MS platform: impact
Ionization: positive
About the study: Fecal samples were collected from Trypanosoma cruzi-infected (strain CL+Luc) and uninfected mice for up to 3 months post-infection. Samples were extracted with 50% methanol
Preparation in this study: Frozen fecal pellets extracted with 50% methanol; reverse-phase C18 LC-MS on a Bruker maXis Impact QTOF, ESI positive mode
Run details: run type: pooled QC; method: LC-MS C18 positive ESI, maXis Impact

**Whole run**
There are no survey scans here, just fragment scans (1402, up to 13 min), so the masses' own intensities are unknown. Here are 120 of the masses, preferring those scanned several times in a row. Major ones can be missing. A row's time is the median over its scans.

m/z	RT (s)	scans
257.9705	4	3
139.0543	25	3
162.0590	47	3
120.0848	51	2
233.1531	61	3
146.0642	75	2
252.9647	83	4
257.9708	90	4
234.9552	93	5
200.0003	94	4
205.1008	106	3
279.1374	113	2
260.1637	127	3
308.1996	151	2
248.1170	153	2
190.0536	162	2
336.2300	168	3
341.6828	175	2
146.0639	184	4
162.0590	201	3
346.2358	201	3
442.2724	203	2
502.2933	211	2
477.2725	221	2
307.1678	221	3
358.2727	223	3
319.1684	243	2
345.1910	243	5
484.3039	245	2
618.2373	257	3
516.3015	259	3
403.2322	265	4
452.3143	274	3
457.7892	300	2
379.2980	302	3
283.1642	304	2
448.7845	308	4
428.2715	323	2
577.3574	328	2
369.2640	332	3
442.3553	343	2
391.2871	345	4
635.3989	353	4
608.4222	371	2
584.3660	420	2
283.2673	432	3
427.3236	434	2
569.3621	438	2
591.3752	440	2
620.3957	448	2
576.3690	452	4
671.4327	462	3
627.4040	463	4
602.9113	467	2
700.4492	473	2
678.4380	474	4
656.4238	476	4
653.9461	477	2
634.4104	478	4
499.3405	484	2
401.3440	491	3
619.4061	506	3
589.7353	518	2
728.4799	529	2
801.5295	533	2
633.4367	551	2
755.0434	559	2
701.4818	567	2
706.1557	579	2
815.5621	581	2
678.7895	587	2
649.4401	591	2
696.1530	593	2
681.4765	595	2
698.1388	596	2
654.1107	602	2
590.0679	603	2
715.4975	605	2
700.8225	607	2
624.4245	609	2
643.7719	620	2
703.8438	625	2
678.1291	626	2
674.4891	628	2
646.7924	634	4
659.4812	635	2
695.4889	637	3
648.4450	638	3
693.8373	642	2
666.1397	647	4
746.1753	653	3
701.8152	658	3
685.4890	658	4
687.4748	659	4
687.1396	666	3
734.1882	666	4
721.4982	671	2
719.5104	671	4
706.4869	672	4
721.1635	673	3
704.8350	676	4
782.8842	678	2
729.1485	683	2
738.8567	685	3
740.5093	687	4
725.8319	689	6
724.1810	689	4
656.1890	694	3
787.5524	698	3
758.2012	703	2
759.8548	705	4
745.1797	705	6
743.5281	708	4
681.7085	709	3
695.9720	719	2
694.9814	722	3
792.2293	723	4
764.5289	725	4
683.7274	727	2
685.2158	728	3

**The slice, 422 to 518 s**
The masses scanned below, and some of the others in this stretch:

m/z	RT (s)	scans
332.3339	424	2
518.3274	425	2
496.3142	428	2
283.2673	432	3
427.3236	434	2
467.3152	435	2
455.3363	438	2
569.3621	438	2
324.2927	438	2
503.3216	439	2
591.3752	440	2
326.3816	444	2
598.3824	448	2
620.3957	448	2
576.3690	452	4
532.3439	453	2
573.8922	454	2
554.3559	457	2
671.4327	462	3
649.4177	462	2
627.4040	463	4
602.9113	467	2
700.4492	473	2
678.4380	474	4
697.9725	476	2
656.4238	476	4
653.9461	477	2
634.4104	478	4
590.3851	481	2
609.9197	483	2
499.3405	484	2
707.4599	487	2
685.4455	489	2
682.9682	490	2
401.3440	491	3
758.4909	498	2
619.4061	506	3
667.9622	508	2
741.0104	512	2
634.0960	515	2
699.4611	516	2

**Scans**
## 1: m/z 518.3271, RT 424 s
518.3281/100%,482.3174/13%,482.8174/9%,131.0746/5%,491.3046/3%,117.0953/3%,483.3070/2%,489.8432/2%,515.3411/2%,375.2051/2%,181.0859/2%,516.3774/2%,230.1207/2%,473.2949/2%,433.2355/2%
Tentative composition C26H49NO7P+. A better scan would help confirm this.

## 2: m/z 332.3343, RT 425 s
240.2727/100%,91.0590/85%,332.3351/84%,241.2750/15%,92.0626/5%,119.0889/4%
The ion is C23H42N+. A better scan would help confirm this. Some main peaks are unassigned, so the spectrum may be mixed.

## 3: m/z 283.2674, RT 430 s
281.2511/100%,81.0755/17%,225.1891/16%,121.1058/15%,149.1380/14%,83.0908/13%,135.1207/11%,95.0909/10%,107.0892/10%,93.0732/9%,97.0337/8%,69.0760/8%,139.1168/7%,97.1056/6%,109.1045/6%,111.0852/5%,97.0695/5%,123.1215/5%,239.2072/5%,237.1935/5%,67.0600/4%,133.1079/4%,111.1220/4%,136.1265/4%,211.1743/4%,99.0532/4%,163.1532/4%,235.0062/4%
Tentative composition C18H35O2+. Some main peaks are unassigned, so the spectrum may be mixed.

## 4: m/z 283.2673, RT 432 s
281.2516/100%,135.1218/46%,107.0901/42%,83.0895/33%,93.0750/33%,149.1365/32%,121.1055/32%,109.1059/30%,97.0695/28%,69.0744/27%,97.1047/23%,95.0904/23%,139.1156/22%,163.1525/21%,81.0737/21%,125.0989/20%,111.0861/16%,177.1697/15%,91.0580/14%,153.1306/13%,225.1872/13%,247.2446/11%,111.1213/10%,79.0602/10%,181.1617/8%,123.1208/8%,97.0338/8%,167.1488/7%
Tentative composition C18H35O2+. Some main peaks are unassigned, so the spectrum may be mixed.

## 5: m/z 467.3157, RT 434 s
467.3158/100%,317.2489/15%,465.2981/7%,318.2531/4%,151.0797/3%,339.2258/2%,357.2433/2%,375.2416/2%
Tentative composition C28H44NaO4+. A better scan would help confirm this.

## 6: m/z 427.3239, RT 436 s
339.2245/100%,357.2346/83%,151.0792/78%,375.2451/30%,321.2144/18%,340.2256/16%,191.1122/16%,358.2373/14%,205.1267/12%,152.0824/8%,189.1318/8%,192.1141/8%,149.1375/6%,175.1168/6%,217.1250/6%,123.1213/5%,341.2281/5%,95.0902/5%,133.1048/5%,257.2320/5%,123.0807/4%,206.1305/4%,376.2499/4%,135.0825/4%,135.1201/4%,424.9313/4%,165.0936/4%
Tentative composition C28H43O3+. Some main peaks are unassigned, so the spectrum may be mixed.

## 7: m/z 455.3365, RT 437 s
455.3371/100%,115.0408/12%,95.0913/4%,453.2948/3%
C24H48NaO6+; most likely C24H48O6 as [M+Na]+. No structure assigned. A better scan would help confirm this.
Peaks: 115.0408: C5H7O3+; 455.3371: C24H48NaO6+ (precursor)

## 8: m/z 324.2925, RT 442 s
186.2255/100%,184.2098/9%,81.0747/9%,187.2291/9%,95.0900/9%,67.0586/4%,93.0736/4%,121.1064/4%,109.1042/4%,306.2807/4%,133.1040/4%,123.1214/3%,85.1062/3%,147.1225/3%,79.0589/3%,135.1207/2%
The ion is C20H38NO2+. Some main peaks are unassigned, so the spectrum may be mixed.

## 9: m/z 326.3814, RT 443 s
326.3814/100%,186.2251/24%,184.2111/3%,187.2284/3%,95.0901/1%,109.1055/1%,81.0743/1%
Tentative composition C22H48N+. A better scan would help confirm this.

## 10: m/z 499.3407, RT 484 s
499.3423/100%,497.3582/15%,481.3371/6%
Tentative composition C29H48NaO5+.

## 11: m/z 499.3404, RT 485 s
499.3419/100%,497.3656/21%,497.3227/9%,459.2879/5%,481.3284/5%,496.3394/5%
Tentative composition C29H48NaO5+. A better scan would help confirm this.

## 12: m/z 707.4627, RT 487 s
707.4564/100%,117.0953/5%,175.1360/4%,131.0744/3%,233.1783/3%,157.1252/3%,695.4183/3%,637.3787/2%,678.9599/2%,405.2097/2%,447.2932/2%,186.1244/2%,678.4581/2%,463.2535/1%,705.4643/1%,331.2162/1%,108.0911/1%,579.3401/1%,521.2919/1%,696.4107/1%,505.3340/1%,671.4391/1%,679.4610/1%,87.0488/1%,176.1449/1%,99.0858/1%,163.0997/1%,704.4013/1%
Tentative composition C34H68NaO13+. A better scan would help confirm this.

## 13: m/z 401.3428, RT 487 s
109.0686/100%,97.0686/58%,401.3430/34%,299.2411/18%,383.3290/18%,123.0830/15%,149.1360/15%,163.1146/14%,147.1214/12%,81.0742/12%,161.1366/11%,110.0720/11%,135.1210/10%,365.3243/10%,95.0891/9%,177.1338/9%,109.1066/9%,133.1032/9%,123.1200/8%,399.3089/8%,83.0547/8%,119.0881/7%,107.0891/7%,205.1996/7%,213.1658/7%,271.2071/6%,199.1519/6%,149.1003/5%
C27H45O2+; most likely C27H44O2 as [M+H]+. No structure assigned. Some main peaks are unassigned, so the spectrum may be mixed.

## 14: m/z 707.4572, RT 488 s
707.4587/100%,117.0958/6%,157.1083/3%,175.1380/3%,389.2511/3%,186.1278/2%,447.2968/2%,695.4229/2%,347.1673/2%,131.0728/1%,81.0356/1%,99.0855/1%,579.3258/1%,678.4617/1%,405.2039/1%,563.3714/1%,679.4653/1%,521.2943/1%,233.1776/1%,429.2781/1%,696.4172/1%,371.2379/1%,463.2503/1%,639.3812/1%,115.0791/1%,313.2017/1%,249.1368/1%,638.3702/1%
Tentative composition C34H68NaO13+. A better scan would help confirm this.

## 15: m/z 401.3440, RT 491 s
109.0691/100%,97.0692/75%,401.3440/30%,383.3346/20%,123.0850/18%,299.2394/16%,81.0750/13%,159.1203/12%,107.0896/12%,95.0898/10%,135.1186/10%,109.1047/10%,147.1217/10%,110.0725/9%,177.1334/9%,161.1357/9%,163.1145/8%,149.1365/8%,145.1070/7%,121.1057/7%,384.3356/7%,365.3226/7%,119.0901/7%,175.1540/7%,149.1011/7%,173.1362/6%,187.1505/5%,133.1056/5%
C27H45O2+; most likely C27H44O2 as [M+H]+. No structure assigned. Some main peaks are unassigned, so the spectrum may be mixed.

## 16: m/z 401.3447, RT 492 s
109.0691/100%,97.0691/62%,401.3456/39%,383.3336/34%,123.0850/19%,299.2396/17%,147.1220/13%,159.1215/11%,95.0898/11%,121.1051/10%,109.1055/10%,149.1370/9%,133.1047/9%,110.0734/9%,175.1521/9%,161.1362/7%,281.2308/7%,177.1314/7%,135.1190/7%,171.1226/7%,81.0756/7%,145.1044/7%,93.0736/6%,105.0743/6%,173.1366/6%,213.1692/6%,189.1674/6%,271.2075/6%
C27H45O2+; most likely C27H44O2 as [M+H]+. No structure assigned. Some main peaks are unassigned, so the spectrum may be mixed.

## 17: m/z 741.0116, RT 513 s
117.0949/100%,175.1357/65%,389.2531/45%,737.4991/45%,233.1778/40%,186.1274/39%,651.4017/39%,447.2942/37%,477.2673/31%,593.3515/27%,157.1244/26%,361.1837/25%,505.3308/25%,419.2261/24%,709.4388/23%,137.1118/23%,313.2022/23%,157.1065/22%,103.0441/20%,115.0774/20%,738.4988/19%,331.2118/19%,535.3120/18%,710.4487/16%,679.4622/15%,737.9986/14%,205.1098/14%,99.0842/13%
No confident match or formula.

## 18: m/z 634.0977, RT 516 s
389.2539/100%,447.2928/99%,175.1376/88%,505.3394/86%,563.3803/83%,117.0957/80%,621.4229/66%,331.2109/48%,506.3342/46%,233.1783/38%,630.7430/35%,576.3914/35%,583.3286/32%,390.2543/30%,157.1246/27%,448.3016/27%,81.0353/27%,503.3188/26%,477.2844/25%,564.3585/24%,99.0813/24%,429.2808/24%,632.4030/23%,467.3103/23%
No confident match or formula.

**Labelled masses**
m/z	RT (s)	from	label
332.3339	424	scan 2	probably C23H42N+ (the spectrum may be mixed)
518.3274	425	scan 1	tentatively C26H49NO7P+, in a PEG-type series, so probably a contaminant
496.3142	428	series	probably an ethoxylated polymer, one of a series 44.026 Da apart in neutral mass
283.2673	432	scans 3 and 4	tentatively C18H35O2+ (the spectrum may be mixed)
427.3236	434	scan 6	tentatively C28H43O3+ (the spectrum may be mixed)
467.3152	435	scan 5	tentatively C28H44NaO4+
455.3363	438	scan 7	probably C24H48O6 [M+Na]+
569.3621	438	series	probably an ethoxylated polymer, one of a series 44.026 Da apart in neutral mass
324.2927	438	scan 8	probably C20H38NO2+ (the spectrum may be mixed)
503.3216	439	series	probably an ethoxylated polymer, one of a series 44.026 Da apart in neutral mass
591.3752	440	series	probably an ethoxylated polymer, one of a series 44.026 Da apart in neutral mass
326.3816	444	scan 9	tentatively C22H48N+
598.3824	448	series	probably an ethoxylated polymer, one of a series 44.026 Da apart in neutral mass
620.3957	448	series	probably an ethoxylated polymer, one of a series 44.026 Da apart in neutral mass
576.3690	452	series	probably an ethoxylated polymer, one of a series 44.026 Da apart in neutral mass
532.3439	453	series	probably an ethoxylated polymer, one of a series 44.026 Da apart in neutral mass
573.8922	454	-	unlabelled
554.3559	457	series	probably an ethoxylated polymer, one of a series 44.026 Da apart in neutral mass
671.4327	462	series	probably an ethoxylated polymer, one of a series 44.026 Da apart in neutral mass
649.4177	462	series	probably an ethoxylated polymer, one of a series 44.026 Da apart in neutral mass
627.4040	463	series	probably an ethoxylated polymer, one of a series 44.026 Da apart in neutral mass
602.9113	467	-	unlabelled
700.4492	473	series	probably an ethoxylated polymer, one of a series 44.026 Da apart in neutral mass
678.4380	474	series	probably an ethoxylated polymer, one of a series 44.026 Da apart in neutral mass
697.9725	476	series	probably an ethoxylated polymer, one of a series 44.026 Da apart in neutral mass
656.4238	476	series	probably an ethoxylated polymer, one of a series 44.026 Da apart in neutral mass
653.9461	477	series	probably an ethoxylated polymer, one of a series 44.026 Da apart in neutral mass
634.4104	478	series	probably an ethoxylated polymer, one of a series 44.026 Da apart in neutral mass
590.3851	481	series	probably an ethoxylated polymer, one of a series 44.026 Da apart in neutral mass
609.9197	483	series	probably an ethoxylated polymer, one of a series 44.026 Da apart in neutral mass
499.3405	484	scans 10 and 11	tentatively C29H48NaO5+
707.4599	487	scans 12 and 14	tentatively C34H68NaO13+, in a PEG-type series, so probably a contaminant
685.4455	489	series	probably an ethoxylated polymer, one of a series 44.026 Da apart in neutral mass
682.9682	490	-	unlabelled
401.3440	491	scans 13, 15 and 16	probably C27H44O2 [M+H]+ (the spectrum may be mixed)
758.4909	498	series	probably an ethoxylated polymer, one of a series 44.026 Da apart in neutral mass
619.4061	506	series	probably an ethoxylated polymer, one of a series 44.026 Da apart in neutral mass
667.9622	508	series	probably an ethoxylated polymer, one of a series 44.026 Da apart in neutral mass
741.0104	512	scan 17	unlabelled
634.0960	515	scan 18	unlabelled
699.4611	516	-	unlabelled